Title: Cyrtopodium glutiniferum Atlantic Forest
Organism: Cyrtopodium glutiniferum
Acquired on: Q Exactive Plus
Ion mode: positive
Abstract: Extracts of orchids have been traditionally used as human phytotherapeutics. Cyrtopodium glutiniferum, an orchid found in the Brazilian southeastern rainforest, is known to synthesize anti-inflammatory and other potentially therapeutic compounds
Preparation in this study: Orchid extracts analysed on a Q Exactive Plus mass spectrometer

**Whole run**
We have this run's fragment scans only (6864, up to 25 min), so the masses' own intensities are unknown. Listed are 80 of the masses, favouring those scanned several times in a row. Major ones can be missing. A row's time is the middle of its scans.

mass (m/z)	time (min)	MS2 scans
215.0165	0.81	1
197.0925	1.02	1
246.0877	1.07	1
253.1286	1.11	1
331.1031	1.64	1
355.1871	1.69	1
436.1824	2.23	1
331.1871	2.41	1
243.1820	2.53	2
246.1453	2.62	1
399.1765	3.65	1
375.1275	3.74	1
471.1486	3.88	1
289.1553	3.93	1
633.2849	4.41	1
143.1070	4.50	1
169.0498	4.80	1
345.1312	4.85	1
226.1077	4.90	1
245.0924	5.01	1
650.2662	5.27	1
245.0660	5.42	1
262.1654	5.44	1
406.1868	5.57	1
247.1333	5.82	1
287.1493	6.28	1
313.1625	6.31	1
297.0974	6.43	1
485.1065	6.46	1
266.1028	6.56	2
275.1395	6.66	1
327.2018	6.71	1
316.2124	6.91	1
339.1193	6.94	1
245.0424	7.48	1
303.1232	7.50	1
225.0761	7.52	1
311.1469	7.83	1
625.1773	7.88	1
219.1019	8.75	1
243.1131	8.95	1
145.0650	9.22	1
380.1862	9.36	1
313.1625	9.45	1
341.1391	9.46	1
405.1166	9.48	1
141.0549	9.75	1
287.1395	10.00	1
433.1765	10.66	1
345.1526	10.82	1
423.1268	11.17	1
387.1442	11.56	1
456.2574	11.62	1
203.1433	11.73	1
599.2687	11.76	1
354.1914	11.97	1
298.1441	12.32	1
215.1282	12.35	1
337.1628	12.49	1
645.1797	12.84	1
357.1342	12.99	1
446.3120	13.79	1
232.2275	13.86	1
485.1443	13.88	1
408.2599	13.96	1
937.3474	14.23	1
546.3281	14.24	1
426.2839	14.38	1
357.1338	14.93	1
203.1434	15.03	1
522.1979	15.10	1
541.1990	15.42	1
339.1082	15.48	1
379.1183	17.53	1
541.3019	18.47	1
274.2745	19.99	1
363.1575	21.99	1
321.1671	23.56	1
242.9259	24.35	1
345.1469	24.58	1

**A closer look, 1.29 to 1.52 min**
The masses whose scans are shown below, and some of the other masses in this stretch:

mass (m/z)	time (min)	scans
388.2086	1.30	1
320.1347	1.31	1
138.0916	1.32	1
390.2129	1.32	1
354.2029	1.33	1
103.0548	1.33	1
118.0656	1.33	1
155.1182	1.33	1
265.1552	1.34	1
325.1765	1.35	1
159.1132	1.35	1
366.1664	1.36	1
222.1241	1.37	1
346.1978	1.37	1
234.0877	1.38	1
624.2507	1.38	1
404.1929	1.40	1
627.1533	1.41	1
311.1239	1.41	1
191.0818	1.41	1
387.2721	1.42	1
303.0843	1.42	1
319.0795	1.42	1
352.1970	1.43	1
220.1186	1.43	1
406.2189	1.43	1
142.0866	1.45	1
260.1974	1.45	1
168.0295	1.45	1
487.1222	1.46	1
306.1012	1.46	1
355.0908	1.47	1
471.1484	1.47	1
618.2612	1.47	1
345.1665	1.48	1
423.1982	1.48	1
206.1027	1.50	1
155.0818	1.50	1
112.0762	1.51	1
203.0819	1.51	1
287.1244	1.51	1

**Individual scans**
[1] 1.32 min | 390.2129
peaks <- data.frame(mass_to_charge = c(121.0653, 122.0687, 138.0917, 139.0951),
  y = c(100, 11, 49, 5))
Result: Ion formula probably C17H29N5NaO4+. Another ion of the same compound would help confirm this.
Annotated peaks: 138.0917: C8H12NO+ | 121.0653: C8H9O+

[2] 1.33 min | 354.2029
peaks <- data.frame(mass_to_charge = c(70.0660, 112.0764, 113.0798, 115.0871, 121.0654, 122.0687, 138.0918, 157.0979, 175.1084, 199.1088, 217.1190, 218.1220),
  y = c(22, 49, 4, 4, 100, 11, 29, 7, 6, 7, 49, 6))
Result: Candidate ion formulas, none certain: C17H28N3O5+, score 0.83. If right, neutral C17H27N3O5, [M+H]+. Assuming C17H28N3O5+: fragment formulas: 217.1190 C9H17N2O4+, 199.1088 C9H15N2O3+, 175.1084 C7H15N2O3+, 157.0979 C7H13N2O2+, 138.0918 C8H12NO+, 121.0654 C8H9O+, 115.0871 C5H11N2O+, 112.0764 C6H10NO+, 70.0660 C4H8N+.

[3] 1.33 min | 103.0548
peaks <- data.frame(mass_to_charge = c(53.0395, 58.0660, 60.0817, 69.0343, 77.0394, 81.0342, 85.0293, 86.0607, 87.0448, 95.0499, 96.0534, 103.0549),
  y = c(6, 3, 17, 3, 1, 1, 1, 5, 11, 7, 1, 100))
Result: Ion formula probably C8H7+. The call may need more than this one scan.

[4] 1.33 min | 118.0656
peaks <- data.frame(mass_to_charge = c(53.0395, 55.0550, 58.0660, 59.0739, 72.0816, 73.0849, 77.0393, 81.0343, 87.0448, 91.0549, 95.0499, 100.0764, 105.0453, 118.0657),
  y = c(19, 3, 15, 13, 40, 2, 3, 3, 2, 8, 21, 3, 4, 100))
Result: Ion formula probably C8H8N+.

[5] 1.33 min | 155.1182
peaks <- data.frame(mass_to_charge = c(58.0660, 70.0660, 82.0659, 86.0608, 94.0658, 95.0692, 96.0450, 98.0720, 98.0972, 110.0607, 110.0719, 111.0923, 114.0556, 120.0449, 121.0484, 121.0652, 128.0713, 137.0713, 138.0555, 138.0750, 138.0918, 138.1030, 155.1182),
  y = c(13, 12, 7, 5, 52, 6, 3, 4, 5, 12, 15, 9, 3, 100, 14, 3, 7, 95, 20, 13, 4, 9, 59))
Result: Ion formula probably C8H15N2O+. Some main peaks are unassigned, so the spectrum may be mixed.

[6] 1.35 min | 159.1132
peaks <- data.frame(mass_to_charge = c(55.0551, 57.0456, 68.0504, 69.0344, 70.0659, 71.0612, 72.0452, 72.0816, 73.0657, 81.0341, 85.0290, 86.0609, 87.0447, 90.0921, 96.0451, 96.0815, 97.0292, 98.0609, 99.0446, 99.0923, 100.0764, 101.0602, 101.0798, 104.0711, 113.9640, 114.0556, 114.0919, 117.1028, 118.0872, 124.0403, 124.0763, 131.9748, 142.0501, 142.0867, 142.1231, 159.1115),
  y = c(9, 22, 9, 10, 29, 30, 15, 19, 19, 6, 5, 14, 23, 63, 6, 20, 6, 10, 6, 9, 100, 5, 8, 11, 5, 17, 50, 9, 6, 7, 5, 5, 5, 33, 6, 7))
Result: Ion C7H15N2O2+, likely [M+H]+ of C7H14N2O2; structure open.
Annotated peaks: 142.0867: C7H12NO2+ loss of NH3 | 124.0763: C7H10NO+ loss of H2O + NH3 | 118.0872: C5H12NO2+ loss of C2H3N | 117.1028: C5H13N2O+ loss of C2H2O | 114.0919: C6H12NO+ loss of CH3NO | 114.0556: C5H8NO2+ loss of C2H7N | 104.0711: C4H10NO2+ loss of C3H5N | 101.0602: C5H9O2+ loss of C2H6N2 | 100.0764: C5H10NO+ loss of C2H5NO | 99.0923: C5H11N2+ loss of C2H4O2 | 99.0446: C5H7O2+ loss of C2H8N2 | 98.0609: C5H8NO+ loss of C2H7NO | 96.0815: C6H10N+ loss of CH5NO2 | 96.0451: C5H6NO+ | 90.0921: C4H12NO+ loss of C3H3NO | 87.0447: C4H7O2+ loss of C3H8N2 | 86.0609: C4H8NO+ loss of C3H7NO | 85.0290: C4H5O2+ loss of C3H10N2 | 81.0341: C5H5O+ | 73.0657: C4H9O+ loss of C3H6N2O | 72.0816: C4H10N+ loss of C3H5NO2 | 72.0452: C3H6NO+ loss of C4H9NO | 71.0612: C3H7N2+ loss of C4H8O2 | 70.0659: C4H8N+ loss of C3H7NO2 | 69.0344: C4H5O+ loss of C3H10N2O | 68.0504: C4H6N+ loss of C3H9NO2 | 57.0456: C2H5N2+ loss of C5H10O2 | 55.0551: C4H7+ loss of C3H8N2O2

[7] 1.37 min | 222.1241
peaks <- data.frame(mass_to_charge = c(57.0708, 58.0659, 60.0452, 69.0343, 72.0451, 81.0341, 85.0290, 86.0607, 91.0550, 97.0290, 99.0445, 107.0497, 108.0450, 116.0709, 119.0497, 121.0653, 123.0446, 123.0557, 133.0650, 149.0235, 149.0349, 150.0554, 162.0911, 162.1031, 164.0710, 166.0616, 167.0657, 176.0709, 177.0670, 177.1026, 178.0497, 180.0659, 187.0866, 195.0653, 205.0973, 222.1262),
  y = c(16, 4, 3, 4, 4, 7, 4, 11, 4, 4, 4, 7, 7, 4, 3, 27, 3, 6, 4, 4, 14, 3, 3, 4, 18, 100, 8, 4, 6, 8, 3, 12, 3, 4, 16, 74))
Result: Ion formula probably C11H16N3O2+.
Annotated peaks: 222.1262: precursor | 205.0973: C11H13N2O2+ loss of NH3 | 177.1026: C10H13N2O+ loss of CH3NO | 177.0670: C9H9N2O2+ loss of C2H7N | 166.0616: C7H8N3O2+ loss of C4H8 | 164.0710: C9H10NO2+ loss of C2H6N2 | 162.1031: C9H12N3+ loss of C2H4O2 | 149.0349: C7H5N2O2+ loss of C4H11N | 133.0650: C9H9O+ loss of C2H7N3O | 123.0557: C6H7N2O+ loss of C5H9NO | 121.0653: C8H9O+ loss of C3H7N3O | 108.0450: C6H6NO+ loss of C5H10N2O | 107.0497: C7H7O+ loss of C4H9N3O | 99.0445: C5H7O2+ loss of C6H9N3 | 97.0290: C5H5O2+ loss of C6H11N3 | 91.0550: C7H7+ loss of C4H9N3O2 | 86.0607: C4H8NO+ loss of C7H8N2O | 85.0290: C4H5O2+ loss of C7H11N3 | 81.0341: C5H5O+ loss of C6H11N3O | 69.0343: C4H5O+ loss of C7H11N3O | 57.0708: C4H9+ loss of C7H7N3O2

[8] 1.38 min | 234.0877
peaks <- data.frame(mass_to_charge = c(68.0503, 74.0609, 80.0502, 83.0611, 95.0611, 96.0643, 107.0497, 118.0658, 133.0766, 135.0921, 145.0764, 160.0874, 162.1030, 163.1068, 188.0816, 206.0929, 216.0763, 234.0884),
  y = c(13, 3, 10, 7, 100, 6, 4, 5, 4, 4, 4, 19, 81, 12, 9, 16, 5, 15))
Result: Ion C11H12N3O3+, likely [M+H]+ of C11H11N3O3; structure open.
Annotated peaks: 234.0884: precursor | 206.0929: C10H12N3O2+ loss of CO | 162.1030: C9H12N3+ loss of C2O3 | 160.0874: C9H10N3+ loss of C2H2O3 | 145.0764: C9H9N2+ loss of C2H3NO3 | 135.0921: C8H11N2+ loss of C3HNO3 | 133.0766: C8H9N2+ loss of C3H3NO3 | 118.0658: C8H8N+ loss of C3H4N2O3 | 107.0497: C7H7O+ loss of C4H5N3O2 | 95.0611: C5H7N2+ loss of C6H5NO3 | 83.0611: C4H7N2+ loss of C7H5NO3 | 80.0502: C5H6N+ loss of C6H6N2O3 | 68.0503: C4H6N+ loss of C7H6N2O3
Chance of each structure for C11H11N3O3 [M+H]+: 0.13 O=Cc1cccn1C(Cc1cnc[nH]1)C(=O)O (in silico) | 0.87 something else

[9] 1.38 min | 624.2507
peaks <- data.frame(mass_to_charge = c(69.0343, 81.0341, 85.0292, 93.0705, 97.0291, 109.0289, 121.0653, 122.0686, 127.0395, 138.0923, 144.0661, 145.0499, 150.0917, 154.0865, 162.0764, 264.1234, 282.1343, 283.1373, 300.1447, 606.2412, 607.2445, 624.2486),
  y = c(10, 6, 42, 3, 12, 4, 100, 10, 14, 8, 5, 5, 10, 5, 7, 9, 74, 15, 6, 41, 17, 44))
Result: The ion is C26H42NO16+. Class: Organooxygen compounds.
Annotated peaks: 624.2486: precursor | 606.2412: C26H40NO15+ loss of H2O | 282.1343: C14H20NO5+ | 264.1234: C14H18NO4+ | 162.0764: C6H12NO4+ | 154.0865: C8H12NO2+ | 150.0917: C9H12NO+ | 145.0499: C6H9O4+ | 144.0661: C6H10NO3+ | 138.0923: C8H12NO+ | 127.0395: C6H7O3+ | 121.0653: C8H9O+ | 109.0289: C6H5O2+ | 97.0291: C5H5O2+ | 85.0292: C4H5O2+ | 81.0341: C5H5O+ | 69.0343: C4H5O+

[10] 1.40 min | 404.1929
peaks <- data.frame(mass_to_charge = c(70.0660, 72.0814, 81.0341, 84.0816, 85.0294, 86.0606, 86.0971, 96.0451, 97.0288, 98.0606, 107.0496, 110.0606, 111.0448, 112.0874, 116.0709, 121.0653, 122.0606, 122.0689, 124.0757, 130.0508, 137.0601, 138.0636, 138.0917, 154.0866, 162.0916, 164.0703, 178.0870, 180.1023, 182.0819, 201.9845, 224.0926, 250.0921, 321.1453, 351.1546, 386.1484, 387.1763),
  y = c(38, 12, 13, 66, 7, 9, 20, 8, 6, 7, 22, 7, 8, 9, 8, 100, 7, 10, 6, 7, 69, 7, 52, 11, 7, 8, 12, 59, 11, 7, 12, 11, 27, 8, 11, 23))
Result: Candidate ion formulas, none certain: C19H34NO4S2+, score 0.58; C18H30NO9+, score 0.30. If right, neutral C19H33NO4S2, [M+H]+. Assuming C19H34NO4S2+: assigned product ions: 224.0926 C11H14NO4+, 182.0819 C9H12NO3+, 180.1023 C10H14NO2+, 178.0870 C10H12NO2+, 162.0916 C10H12NO+, 154.0866 C8H12NO2+, 138.0917 C8H12NO+, 137.0601 C8H9O2+, 130.0508 C5H8NO3+, 124.0757 C7H10NO+, 122.0606 C7H8NO+, 121.0653 C8H9O+, 116.0709 C5H10NO2+, 111.0448 C6H7O2+, 110.0606 C6H8NO+, 107.0496 C7H7O+, 98.0606 C5H8NO+, 97.0288 C5H5O2+, 96.0451 C5H6NO+, 86.0971 C5H12N+, 86.0606 C4H8NO+, 85.0294 C4H5O2+, 84.0816 C5H10N+, 81.0341 C5H5O+, 72.0814 C4H10N+, 70.0660 C4H8N+.

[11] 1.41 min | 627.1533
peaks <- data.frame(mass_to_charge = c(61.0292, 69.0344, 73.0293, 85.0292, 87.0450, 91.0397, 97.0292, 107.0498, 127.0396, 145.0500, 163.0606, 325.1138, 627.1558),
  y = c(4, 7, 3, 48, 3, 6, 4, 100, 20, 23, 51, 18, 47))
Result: Small ions: 145.0500 C6H9O4+, 127.0396 C6H7O3+, 107.0498 C7H7O+, 91.0397 C3H7O3+, 85.0292 C4H5O2+. Candidate ion formulas, none certain: C25H32NaO17+, score 0.20; C22H31N2O19+, score 0.17.

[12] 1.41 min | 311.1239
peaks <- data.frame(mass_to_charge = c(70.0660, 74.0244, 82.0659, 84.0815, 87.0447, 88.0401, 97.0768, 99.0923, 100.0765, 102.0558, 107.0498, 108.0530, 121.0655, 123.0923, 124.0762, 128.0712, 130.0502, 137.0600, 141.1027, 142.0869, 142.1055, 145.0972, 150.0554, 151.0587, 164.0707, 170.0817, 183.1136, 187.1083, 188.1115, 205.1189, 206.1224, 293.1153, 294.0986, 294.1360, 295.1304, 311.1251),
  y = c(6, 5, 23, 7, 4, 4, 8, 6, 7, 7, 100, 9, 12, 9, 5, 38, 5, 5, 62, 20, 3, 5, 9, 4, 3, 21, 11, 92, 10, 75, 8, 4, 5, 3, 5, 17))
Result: Ion formula probably C14H19N2O6+. A better scan would help confirm this.
Annotated peaks: 311.1251: precursor | 294.0986: C14H16NO6+ loss of NH3 | 187.1083: C8H15N2O3+ loss of C6H4O3 | 183.1136: C9H15N2O2+ loss of C5H4O4 | 170.0817: C8H12NO3+ loss of C6H7NO3 | 150.0554: C8H8NO2+ loss of C6H11NO4 | 145.0972: C6H13N2O2+ loss of C8H6O4 | 142.0869: C7H12NO2+ loss of C7H7NO4 | 141.1027: C7H13N2O+ loss of C7H6O5 | 137.0600: C8H9O2+ loss of C6H10N2O4 | 130.0502: C5H8NO3+ loss of C9H11NO3 | 128.0712: C6H10NO2+ loss of C8H9NO4 | 124.0762: C7H10NO+ loss of C7H9NO5 | 123.0923: C7H11N2+ loss of C7H8O6 | 121.0655: C8H9O+ loss of C6H10N2O5 | 107.0498: C7H7O+ | 102.0558: C4H8NO2+ | 100.0765: C5H10NO+ | 99.0923: C5H11N2+ | 97.0768: C5H9N2+ | 88.0401: C3H6NO2+ | 84.0815: C5H10N+ | 82.0659: C5H8N+ | 74.0244: C2H4NO2+ | 70.0660: C4H8N+

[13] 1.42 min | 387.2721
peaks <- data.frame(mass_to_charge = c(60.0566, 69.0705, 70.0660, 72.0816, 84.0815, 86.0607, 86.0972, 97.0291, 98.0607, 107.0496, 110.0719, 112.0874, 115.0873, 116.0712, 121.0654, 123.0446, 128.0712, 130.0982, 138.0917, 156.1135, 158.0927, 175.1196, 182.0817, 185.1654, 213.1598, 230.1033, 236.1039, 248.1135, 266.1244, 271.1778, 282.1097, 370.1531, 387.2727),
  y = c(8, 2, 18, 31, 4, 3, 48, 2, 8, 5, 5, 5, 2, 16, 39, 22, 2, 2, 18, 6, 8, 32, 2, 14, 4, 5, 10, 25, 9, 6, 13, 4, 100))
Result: Ion C17H35N6O4+, likely [M+H]+ of C17H34N6O4; structure open. Class: Polypeptides.
Annotated peaks: 387.2727: precursor | 271.1778: C12H23N4O3+ loss of C5H12N2O | 185.1654: C10H21N2O+ | 175.1196: C6H15N4O2+ | 158.0927: C6H12N3O2+ | 156.1135: C7H14N3O+ | 138.0917: C8H12NO+ | 123.0446: C7H7O2+ | 121.0654: C8H9O+ | 116.0712: C5H10NO2+ | 112.0874: C5H10N3+ | 110.0719: C5H8N3+ | 107.0496: C7H7O+ | 98.0607: C5H8NO+ | 86.0972: C5H12N+ | 86.0607: C4H8NO+ | 84.0815: C5H10N+ | 72.0816: C4H10N+ | 70.0660: C4H8N+

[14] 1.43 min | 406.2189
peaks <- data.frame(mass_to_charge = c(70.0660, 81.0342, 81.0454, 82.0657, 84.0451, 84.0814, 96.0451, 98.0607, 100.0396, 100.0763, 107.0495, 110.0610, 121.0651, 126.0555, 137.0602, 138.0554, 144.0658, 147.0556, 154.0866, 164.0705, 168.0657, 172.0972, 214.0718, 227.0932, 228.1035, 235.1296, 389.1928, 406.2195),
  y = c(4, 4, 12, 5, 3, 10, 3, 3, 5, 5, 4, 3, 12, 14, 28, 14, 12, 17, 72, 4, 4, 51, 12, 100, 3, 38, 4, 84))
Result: Formula only (level 4): ion C17H32N3O8+; adduct uncertain.
Annotated peaks: 406.2195: precursor | 235.1296: C9H19N2O5+ loss of C8H13NO3 | 227.0932: C11H15O5+ loss of C6H17N3O3 | 214.0718: C9H12NO5+ loss of C8H20N2O3 | 172.0972: C8H14NO3+ | 154.0866: C8H12NO2+ | 147.0556: C8H7N2O+ | 144.0658: C6H10NO3+ | 138.0554: C7H8NO2+ | 137.0602: C8H9O2+ | 126.0555: C6H8NO2+ | 121.0651: C8H9O+ | 107.0495: C7H7O+ | 100.0763: C5H10NO+ | 100.0396: C4H6NO2+ | 84.0814: C5H10N+ | 82.0657: C5H8N+ | 81.0454: C4H5N2+ | 70.0660: C4H8N+

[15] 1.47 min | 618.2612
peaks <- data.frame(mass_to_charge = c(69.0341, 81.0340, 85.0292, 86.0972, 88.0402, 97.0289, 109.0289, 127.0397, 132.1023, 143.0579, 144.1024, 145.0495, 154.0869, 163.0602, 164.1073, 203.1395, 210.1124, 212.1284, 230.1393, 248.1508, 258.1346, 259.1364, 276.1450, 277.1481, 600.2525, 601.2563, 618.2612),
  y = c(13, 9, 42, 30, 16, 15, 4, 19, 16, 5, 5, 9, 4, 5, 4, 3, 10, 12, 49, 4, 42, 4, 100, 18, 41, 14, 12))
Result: Ion C24H44NO17+, likely [M+H]+ of C24H43NO17; structure open.
Annotated peaks: 618.2612: precursor | 600.2525: C24H42NO16+ loss of H2O | 276.1450: C12H22NO6+ | 258.1346: C12H20NO5+ | 248.1508: C11H22NO5+ | 230.1393: C11H20NO4+ | 212.1284: C11H18NO3+ | 163.0602: C6H11O5+ | 145.0495: C6H9O4+ | 144.1024: C7H14NO2+ | 132.1023: C6H14NO2+ | 127.0397: C6H7O3+ | 97.0289: C5H5O2+ | 88.0402: C3H6NO2+ | 86.0972: C5H12N+ | 85.0292: C4H5O2+ | 81.0340: C5H5O+ | 69.0341: C4H5O+

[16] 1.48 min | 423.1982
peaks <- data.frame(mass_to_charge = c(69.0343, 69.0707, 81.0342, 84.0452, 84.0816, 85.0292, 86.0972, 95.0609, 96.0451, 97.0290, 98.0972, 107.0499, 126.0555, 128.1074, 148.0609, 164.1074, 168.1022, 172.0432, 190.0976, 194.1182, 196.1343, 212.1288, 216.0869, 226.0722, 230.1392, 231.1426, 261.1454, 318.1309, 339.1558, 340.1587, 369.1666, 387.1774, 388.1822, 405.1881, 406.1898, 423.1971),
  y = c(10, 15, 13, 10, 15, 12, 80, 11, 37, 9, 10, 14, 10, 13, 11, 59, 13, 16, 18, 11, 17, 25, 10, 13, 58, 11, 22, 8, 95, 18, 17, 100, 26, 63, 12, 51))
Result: Ion C17H31N2O10+, likely [M+H]+ of C17H30N2O10; structure open. Class: Carboxylic acids and derivatives.
Annotated peaks: 423.1971: precursor | 405.1881: C17H29N2O9+ loss of H2O | 387.1774: C17H27N2O8+ loss of 2 H2O | 369.1666: C17H25N2O7+ loss of 3 H2O | 339.1558: C16H23N2O6+ | 261.1454: C11H21N2O5+ loss of C6H10O5 | 230.1392: C11H20NO4+ loss of C6H11NO6 | 226.0722: C10H12NO5+ | 216.0869: C9H14NO5+ | 212.1288: C11H18NO3+ | 196.1343: C11H18NO2+ | 194.1182: C11H16NO2+ | 168.1022: C9H14NO2+ | 164.1074: C10H14NO+ | 148.0609: C5H10NO4+ | 128.1074: C7H14NO+ | 126.0555: C6H8NO2+ | 107.0499: C7H7O+ | 98.0972: C6H12N+ | 97.0290: C5H5O2+ | 96.0451: C5H6NO+ | 95.0609: C5H7N2+ | 86.0972: C5H12N+ | 85.0292: C4H5O2+ | 84.0816: C5H10N+ | 84.0452: C4H6NO+ | 81.0342: C5H5O+ | 69.0707: C5H9+ | 69.0343: C4H5O+
Chance of each structure for C17H30N2O10 [M+H]+: 0.14 N-Fructosyl isoleucylglutamate, CCC(C)C(NCC1(O)OCC(O)C(O)C1O)C(=O)NC(CCC(=O)O)C(=O)O | 0.10 CC(C)CC(NCC(=O)C(O)C(O)C(O)CO)C(=O)NC(CCC(=O)O)C(=O)O (in silico) | 0.76 something else

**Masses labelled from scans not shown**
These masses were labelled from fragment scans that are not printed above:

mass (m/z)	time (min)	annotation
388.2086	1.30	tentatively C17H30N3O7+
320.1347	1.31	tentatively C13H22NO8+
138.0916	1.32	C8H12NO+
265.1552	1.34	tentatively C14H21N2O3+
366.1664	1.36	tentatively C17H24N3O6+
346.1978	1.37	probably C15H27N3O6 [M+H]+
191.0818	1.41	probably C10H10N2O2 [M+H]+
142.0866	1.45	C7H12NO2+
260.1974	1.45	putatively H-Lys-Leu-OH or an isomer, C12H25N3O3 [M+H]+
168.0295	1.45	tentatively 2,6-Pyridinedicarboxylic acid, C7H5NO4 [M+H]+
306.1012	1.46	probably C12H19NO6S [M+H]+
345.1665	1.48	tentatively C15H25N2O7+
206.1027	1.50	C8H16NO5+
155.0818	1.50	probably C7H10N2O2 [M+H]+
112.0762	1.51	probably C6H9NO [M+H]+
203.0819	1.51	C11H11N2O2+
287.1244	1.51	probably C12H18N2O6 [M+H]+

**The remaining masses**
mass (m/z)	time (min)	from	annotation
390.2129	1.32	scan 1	tentatively C17H29N5NaO4+
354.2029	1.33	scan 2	no label
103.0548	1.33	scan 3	tentatively C8H7+
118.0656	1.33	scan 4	tentatively C8H8N+
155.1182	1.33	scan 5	tentatively C8H15N2O+ (the spectrum may be mixed)
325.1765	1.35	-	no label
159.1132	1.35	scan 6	probably C7H14N2O2 [M+H]+
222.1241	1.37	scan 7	tentatively C11H16N3O2+
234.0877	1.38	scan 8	probably C11H11N3O3 [M+H]+
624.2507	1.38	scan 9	C26H42NO16+
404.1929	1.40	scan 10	no label
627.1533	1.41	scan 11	no label
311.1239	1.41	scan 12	tentatively C14H19N2O6+
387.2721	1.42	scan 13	probably C17H34N6O4 [M+H]+
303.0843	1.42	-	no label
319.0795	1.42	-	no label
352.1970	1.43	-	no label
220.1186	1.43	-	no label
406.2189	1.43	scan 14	C17H32N3O8+
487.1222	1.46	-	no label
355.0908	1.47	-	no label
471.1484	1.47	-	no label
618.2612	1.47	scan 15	probably C24H43NO17 [M+H]+
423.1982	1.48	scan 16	probably C17H30N2O10 [M+H]+